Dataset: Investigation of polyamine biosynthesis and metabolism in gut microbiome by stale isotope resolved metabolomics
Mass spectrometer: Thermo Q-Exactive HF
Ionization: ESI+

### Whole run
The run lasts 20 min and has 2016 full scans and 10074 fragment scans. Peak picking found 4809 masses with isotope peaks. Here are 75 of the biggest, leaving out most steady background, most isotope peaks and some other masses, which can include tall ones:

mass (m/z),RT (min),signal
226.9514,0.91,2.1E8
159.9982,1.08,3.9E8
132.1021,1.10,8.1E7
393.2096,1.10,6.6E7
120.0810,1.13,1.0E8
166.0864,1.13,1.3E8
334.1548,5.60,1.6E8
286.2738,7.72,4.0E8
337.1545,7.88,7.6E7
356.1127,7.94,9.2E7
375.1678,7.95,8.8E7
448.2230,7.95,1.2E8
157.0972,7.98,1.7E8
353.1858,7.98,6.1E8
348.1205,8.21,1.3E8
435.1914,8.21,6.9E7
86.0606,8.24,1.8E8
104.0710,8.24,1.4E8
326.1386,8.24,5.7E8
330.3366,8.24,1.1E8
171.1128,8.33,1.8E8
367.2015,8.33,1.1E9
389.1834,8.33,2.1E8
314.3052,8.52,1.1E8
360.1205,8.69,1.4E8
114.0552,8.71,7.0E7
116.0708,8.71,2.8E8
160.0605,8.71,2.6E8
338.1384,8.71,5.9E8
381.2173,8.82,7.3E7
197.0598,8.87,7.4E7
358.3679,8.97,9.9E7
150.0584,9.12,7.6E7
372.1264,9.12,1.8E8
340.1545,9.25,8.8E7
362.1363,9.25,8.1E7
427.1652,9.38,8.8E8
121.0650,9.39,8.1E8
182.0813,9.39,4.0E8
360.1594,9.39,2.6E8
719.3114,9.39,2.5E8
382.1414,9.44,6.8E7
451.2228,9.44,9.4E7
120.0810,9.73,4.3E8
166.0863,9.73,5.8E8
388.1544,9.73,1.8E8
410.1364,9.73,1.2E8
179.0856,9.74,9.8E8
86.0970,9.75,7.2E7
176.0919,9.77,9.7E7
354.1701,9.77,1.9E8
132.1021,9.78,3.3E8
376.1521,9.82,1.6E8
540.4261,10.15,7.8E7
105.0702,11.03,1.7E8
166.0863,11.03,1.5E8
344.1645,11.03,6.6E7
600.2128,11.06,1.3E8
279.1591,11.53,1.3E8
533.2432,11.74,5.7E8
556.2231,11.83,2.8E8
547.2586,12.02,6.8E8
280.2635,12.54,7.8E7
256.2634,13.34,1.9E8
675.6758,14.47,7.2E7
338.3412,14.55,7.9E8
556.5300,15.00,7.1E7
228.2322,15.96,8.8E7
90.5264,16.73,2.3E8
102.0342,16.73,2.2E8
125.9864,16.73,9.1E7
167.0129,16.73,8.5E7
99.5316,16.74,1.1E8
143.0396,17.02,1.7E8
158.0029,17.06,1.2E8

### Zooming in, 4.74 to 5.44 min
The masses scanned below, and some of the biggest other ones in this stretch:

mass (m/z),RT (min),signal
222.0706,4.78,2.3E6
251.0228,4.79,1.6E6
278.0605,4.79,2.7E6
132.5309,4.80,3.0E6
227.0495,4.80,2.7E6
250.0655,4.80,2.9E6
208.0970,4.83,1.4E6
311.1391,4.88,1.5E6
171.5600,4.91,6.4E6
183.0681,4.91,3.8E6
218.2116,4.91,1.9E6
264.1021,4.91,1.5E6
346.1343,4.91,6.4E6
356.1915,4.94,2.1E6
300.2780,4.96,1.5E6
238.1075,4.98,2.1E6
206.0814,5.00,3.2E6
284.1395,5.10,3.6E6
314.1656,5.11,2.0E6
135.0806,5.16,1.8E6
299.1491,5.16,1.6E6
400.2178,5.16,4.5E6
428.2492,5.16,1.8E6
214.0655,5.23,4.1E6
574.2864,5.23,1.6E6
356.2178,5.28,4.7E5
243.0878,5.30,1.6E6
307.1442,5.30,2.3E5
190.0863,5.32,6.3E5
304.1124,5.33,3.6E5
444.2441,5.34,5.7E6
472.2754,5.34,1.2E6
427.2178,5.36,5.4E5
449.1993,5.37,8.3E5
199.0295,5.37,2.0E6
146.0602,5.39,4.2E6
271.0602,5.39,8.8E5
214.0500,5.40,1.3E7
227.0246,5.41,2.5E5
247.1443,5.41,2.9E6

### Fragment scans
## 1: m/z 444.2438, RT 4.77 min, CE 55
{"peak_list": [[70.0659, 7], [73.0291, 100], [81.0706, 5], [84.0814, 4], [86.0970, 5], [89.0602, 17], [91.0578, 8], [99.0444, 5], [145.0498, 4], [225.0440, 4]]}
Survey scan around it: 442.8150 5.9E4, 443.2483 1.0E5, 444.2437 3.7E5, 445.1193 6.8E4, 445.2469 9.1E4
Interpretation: C18H38NO11+; most likely C18H34O11 as [M+NH4]+. No structure assigned. Estimated probability 0.76. Likely class: Carboxylic acids and derivatives.
Peaks: 73.0291: C3H5O2+ | 81.0706: C6H9+ | 89.0602: C4H9O2+ | 99.0444: C5H7O2+ | 145.0498: C6H9O4+
Chance of each structure for C18H34O11 [M+NH4]+: O=C(O)CCOCCOCCOCCOCCOCCOCCOCCC(=O)O, p=15% | O=COCCOCCOCCOCCOCCOCCOCCOCCOC=O (in silico), p=14% | none of these, p=71%

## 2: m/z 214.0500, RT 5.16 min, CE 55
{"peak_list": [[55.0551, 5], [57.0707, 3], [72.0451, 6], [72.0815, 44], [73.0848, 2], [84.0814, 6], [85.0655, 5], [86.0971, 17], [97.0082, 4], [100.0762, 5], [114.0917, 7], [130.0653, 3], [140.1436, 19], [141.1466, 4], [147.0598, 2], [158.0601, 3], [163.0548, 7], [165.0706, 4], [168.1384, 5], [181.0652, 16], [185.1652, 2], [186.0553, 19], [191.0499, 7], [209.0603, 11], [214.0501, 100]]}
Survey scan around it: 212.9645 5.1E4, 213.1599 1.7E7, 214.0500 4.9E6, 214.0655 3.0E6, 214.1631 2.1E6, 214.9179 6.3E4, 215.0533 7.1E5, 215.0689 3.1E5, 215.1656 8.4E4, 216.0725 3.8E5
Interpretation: The ion is C12H8NO3+. A better scan would help confirm this. The spectrum may be mixed.

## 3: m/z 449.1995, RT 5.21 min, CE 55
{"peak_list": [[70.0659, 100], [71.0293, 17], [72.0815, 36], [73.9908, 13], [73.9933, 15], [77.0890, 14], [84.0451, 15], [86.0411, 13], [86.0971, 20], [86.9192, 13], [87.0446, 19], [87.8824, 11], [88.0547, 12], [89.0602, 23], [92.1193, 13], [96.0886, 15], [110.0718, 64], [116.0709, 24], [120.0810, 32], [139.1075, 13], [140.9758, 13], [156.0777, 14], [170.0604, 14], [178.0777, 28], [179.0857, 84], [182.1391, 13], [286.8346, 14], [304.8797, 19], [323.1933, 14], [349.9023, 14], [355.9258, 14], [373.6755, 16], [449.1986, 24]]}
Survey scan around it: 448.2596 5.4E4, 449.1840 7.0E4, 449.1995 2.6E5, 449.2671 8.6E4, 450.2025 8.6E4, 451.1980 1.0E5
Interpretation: This mass peaks at the same time as that of scan 1, and the two masses fit one molecule, C18H34O11, as [M+NH4]+ there and [M+Na]+ here. From this scan alone: Small ions: 156.0777 C6H10N3O2+, 120.0810 C8H10N+, 116.0709 C5H10NO2+, 110.0718 C5H8N3+, 89.0602 C4H9O2+, 87.0446 C4H7O2+, 86.0971 C5H12N+, 84.0451 C4H6NO+, 72.0815 C4H10N+, 70.0659 C4H8N+. Commonly read as 120.0810 (phenylalanine immonium), 110.0718 (histidine immonium), 89.0602 (polyethylene glycol unit), though other structures fit. No formula scored well. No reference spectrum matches.

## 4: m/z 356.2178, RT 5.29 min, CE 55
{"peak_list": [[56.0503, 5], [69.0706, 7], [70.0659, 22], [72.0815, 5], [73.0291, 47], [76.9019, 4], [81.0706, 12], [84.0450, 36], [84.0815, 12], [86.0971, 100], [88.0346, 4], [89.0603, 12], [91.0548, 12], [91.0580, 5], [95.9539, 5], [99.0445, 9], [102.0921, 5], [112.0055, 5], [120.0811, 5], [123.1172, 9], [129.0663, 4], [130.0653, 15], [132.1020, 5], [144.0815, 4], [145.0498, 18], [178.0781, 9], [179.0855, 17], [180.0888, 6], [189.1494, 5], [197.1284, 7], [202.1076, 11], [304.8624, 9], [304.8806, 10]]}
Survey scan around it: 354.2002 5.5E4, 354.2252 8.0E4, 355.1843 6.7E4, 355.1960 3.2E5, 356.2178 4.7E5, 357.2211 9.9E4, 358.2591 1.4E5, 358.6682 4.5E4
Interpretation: Tentative formulas, best first: C17H30N3O5+ 0.62. Top candidate: [M+H]+ of C17H29N3O5. Under C17H30N3O5+: assigned product ions: 202.1076 C9H16NO4+, 197.1284 C10H17N2O2+, 189.1494 C10H21O3+, 179.0855 C14H11+, 145.0498 C6H9O4+, 144.0815 C10H10N+, 132.1020 C6H14NO2+, 130.0653 C9H8N+, 129.0663 C5H9N2O2+, 123.1172 C9H15+, 120.0811 C8H10N+, 102.0921 C5H12NO+, 99.0445 C5H7O2+, 91.0548 C7H7+, 86.0971 C5H12N+, 84.0815 C5H10N+, 84.0450 C4H6NO+, 81.0706 C6H9+, 73.0291 C3H5O2+, 72.0815 C4H10N+, 70.0659 C4H8N+, 69.0706 C5H9+, 56.0503 C3H6N+. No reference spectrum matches.

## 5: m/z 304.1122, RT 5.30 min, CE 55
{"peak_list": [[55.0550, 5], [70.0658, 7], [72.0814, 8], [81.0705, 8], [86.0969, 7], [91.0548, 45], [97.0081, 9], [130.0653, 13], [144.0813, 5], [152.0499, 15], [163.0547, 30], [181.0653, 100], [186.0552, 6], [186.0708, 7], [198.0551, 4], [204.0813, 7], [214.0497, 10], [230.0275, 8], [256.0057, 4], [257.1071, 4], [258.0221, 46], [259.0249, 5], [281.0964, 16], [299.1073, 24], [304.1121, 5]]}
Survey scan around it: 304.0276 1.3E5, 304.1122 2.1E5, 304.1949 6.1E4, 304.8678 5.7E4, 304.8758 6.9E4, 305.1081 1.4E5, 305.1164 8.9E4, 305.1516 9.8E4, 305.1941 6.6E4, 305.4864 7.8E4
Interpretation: Small ions: 144.0813 C10H10N+, 130.0653 C9H8N+, 91.0548 C7H7+, 86.0969 C5H12N+, 81.0705 C6H9+, 72.0814 C4H10N+, 70.0658 C4H8N+. Commonly read as 91.0548 (benzyl or tropylium), though other structures fit. No formula scored well. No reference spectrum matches. The spectrum may be mixed.

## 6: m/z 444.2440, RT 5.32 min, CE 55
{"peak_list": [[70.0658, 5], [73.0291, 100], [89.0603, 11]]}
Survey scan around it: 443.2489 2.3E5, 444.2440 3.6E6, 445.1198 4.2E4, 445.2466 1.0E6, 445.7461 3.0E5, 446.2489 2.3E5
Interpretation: C18H38NO11+; most likely C18H34O11 as [M+NH4]+. No structure assigned. Estimated probability 0.79. Likely class: Carboxylic acids and derivatives.
Peaks: 73.0291: C3H5O2+ | 89.0603: C4H9O2+
Chance of each structure for C18H34O11 [M+NH4]+: O=C(O)CCOCCOCCOCCOCCOCCOCCOCCC(=O)O, p=15% | O=COCCOCCOCCOCCOCCOCCOCCOCCOC=O (in silico), p=14% | none of these, p=71%

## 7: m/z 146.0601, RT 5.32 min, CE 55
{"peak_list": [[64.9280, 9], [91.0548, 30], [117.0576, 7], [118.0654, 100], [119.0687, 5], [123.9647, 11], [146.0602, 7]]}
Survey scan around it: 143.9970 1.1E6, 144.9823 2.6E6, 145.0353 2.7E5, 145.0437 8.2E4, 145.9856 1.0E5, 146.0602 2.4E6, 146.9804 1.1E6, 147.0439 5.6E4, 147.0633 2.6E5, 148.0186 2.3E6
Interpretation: The ion is C9H8NO+. Estimated probability 1.00.
Peaks: 91.0548: C7H7+ (C2HNO lost) | 118.0654: C8H8N+ (CO lost) | 146.0602: C9H8NO+ (precursor)

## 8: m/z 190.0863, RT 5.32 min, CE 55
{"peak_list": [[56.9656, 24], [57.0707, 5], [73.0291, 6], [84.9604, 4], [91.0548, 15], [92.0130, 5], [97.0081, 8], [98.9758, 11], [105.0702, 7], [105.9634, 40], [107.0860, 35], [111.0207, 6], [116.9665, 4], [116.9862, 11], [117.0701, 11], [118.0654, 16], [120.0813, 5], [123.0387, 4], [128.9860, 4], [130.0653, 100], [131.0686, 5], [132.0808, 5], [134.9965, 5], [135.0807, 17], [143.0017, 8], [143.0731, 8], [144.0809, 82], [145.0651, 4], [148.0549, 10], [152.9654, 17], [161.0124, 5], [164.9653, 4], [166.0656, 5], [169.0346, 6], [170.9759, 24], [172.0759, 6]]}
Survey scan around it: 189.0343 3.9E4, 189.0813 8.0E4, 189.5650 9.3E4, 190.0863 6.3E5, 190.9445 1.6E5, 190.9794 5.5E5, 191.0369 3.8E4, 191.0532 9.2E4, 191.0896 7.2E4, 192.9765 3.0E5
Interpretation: C11H12NO2+; most likely C11H11NO2 as [M+H]+. No structure assigned. Estimated probability 0.91.
Peaks: 73.0291: C3H5O2+ (C8H7N lost) | 91.0548: C7H7+ (C4H5NO2 lost) | 105.0702: C8H9+ (C3H3NO2 lost) | 107.0860: C8H11+ (C3HNO2 lost) | 117.0701: C9H9+ (C2H3NO2 lost) | 118.0654: C8H8N+ (C3H4O2 lost) | 120.0813: C8H10N+ (C3H2O2 lost) | 130.0653: C9H8N+ (C2H4O2 lost) | 132.0808: C9H10N+ (C2H2O2 lost) | 135.0807: C9H11O+ (C2HNO lost) | 144.0809: C10H10N+ (CH2O2 lost) | 145.0651: C10H9O+ (CH3NO lost) | 172.0759: C11H10NO+ (H2O lost)
Chance of each structure for C11H11NO2 [M+H]+: 2-hydroxy-3-(1H-indol-3-yl)propanal, O=CC(O)Cc1c[nH]c2ccccc12, p=15% | none of these, p=85%

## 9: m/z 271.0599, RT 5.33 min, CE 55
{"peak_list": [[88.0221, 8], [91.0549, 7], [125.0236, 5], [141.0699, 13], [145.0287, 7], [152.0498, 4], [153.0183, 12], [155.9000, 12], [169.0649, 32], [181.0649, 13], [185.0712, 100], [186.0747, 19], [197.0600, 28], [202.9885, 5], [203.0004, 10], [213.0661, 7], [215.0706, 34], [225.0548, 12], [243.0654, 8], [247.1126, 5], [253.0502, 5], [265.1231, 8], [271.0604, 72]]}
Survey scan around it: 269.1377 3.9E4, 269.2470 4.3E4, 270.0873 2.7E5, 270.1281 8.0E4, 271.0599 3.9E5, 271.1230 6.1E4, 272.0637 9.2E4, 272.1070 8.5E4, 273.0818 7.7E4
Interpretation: The ion is C15H11O5+. Estimated probability 1.00.
Peaks: 91.0549: C7H7+ (C8H4O5 lost) | 125.0236: C6H5O3+ (C9H6O2 lost) | 141.0699: C11H9+ (C4H2O5 lost) | 145.0287: C9H5O2+ (C6H6O3 lost) | 153.0183: C7H5O4+ (C8H6O lost) | 169.0649: C12H9O+ (C3H2O4 lost) | 181.0649: C13H9O+ (C2H2O4 lost) | 197.0600: C13H9O2+ (C2H2O3 lost) | 215.0706: C13H11O3+ (C2O2 lost) | 225.0548: C14H9O3+ (CH2O2 lost) | 243.0654: C14H11O4+ (CO lost) | 253.0502: C15H9O4+ (H2O lost) | 271.0604: C15H11O5+ (precursor)

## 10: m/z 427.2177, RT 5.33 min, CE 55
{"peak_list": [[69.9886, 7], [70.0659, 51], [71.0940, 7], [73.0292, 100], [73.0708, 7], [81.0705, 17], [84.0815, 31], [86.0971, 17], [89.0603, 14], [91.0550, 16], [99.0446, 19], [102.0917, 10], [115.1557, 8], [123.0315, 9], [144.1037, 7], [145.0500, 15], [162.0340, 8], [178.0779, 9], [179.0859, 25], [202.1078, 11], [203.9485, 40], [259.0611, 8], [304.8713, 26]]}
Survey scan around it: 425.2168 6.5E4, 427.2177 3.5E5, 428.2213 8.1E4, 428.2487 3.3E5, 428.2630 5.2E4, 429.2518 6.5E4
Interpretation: Small ions: 145.0500 C6H9O4+, 102.0917 C5H12NO+, 99.0446 C5H7O2+, 91.0550 C7H7+, 89.0603 C4H9O2+, 86.0971 C5H12N+, 84.0815 C5H10N+, 81.0705 C6H9+, 73.0292 C3H5O2+, 70.0659 C4H8N+. Commonly read as 91.0550 (benzyl or tropylium), 86.0971 (leucine or isoleucine immonium), 84.0815 (lysine or pipecolate immonium), though other structures fit. No formula scored well. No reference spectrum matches.

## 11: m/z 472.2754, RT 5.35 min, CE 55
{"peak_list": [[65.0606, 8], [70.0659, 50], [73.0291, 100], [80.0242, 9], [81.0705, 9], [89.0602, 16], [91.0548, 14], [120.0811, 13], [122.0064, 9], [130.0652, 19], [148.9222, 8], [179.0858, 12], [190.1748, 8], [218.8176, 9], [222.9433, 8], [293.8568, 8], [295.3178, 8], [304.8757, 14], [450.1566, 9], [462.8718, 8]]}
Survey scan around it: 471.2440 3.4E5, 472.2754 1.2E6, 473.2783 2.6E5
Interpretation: Ion formula probably C20H42NO11+. Estimated probability 0.59.
Peaks: 70.0659: C4H8N+ | 73.0291: C3H5O2+ | 81.0705: C6H9+ | 89.0602: C4H9O2+ | 91.0548: C7H7+ | 120.0811: C8H10N+ | 130.0652: C9H8N+ | 179.0858: C14H11+

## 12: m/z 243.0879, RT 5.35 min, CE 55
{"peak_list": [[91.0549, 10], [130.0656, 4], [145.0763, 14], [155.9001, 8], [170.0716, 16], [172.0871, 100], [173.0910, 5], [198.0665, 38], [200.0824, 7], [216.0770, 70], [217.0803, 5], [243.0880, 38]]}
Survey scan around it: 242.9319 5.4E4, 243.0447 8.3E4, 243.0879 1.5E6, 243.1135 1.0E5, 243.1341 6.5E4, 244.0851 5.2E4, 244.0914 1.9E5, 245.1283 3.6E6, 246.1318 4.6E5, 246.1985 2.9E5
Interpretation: Likely lumichrome, Cc1cc2nc3[nH]c(=O)[nH]c(=O)c3nc2cc1C (C12H10N4O2, [M+H]+). Estimated probability 0.87. Likely class: Pteridines and derivatives.
Peaks: 91.0549: C7H7+ (C5H4N4O2 lost) | 130.0656: C9H8N+ (C3H3N3O2 lost) | 145.0763: C9H9N2+ (C3H2N2O2 lost) | 170.0716: C10H8N3+ (C2H3NO2 lost) | 172.0871: C10H10N3+ (C2HNO2 lost) | 198.0665: C11H8N3O+ (CH3NO lost) | 200.0824: C11H10N3O+ (HNCO lost) | 216.0770: C11H10N3O2+ (HCN lost) | 243.0880: C12H11N4O2+ (precursor)
Chance of each structure for C12H10N4O2 [M+H]+: lumichrome, Cc1cc2nc3[nH]c(=O)[nH]c(=O)c3nc2cc1C, p=87% | none of these, p=13%

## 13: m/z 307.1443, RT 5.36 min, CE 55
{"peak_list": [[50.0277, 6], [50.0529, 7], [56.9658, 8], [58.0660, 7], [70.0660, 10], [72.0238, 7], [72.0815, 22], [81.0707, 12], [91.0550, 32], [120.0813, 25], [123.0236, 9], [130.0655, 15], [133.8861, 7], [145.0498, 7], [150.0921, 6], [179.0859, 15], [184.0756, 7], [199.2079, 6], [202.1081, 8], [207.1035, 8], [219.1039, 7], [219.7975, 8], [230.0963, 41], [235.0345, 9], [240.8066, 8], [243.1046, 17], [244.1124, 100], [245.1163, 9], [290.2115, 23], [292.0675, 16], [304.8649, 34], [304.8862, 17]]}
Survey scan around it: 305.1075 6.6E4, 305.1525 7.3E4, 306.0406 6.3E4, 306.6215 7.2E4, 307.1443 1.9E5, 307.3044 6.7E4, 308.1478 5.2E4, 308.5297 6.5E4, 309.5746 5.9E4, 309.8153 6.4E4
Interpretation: Ion formula probably C19H19N2O2+. Estimated probability 0.84.
Peaks: 58.0660: C3H8N+ | 70.0660: C4H8N+ | 72.0815: C4H10N+ | 81.0707: C6H9+ | 91.0550: C7H7+ | 120.0813: C8H10N+ (C11H9NO2 lost) | 130.0655: C9H8N+ (C10H11NO2 lost) | 150.0921: C9H12NO+ (C10H7NO lost) | 179.0859: C14H11+ (C5H8N2O2 lost) | 184.0756: C12H10NO+ (C7H9NO lost) | 243.1046: C18H13N+• | 244.1124: C18H14N+ (CH5NO2 lost)

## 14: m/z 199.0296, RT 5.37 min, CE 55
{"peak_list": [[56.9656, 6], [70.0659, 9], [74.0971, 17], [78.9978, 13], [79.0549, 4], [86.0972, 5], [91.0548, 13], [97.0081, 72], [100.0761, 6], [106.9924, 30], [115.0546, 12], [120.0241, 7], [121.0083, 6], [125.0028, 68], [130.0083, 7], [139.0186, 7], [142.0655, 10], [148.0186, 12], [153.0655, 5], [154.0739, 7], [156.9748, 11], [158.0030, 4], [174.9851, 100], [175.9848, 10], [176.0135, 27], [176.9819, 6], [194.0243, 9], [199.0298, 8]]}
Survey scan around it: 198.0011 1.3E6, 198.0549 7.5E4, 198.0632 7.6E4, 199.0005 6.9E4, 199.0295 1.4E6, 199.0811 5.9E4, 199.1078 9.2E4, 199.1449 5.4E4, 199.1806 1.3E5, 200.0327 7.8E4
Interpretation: No formula scored well. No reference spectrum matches.

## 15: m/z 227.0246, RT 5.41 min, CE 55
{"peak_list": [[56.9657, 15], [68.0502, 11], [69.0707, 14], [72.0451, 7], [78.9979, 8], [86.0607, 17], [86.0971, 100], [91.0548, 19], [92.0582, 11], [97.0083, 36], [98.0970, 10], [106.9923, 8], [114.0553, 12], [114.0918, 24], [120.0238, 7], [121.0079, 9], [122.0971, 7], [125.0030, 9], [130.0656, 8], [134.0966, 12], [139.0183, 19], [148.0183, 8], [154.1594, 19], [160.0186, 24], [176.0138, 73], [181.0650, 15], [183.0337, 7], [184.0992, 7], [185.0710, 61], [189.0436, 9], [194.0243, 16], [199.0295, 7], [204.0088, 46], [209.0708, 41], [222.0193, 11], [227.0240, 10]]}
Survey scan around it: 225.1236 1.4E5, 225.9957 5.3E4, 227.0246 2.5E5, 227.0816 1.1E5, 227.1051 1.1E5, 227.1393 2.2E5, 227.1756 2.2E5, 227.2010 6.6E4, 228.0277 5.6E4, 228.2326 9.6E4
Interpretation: Small ions: 72.0451 C3H6NO+, 69.0707 C5H9+, 68.0502 C4H6N+. No formula scored well. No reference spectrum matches. The spectrum may be mixed.

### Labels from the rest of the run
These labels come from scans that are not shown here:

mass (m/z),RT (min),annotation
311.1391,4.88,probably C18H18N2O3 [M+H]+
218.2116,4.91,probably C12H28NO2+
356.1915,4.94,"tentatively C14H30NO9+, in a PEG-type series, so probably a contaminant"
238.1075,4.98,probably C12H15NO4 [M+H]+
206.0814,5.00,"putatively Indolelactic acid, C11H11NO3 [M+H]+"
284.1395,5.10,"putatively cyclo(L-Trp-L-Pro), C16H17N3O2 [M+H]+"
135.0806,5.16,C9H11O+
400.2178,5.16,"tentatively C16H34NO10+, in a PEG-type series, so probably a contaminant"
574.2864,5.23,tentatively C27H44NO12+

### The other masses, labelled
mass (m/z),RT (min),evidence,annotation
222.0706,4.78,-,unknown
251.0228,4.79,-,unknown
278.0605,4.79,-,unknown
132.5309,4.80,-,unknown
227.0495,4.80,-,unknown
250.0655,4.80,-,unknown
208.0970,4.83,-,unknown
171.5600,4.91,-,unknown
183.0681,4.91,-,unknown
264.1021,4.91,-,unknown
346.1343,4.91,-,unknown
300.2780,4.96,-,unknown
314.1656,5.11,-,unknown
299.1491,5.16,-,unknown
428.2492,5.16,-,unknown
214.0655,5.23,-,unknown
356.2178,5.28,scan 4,unknown
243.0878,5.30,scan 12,"likely lumichrome, C12H10N4O2 [M+H]+"
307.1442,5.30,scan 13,tentatively C19H19N2O2+
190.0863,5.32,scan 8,probably C11H11NO2 [M+H]+
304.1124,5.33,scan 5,unknown
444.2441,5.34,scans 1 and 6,"probably C18H34O11 [M+NH4]+, in a PEG-type series, so probably a contaminant"
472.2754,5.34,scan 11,tentatively C20H42NO11+
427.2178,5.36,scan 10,unknown
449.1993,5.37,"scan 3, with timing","probably [M+Na]+ of the molecule that gives 444.2441 (C18H34O11), in a PEG-type series, so probably a contaminant"
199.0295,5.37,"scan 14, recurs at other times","unknown (perhaps background, or a peak's tail)"
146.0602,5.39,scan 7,C9H8NO+
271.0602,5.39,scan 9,C15H11O5+
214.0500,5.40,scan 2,probably C12H8NO3+ (the spectrum may be mixed)
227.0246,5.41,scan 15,unknown
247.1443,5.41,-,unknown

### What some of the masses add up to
- At 5.34 min, 2 masses probably come from one molecule, C18H34O11, in a PEG-type series, so probably a contaminant: 444.2441 [M+NH4]+ and 449.1993 [M+Na]+.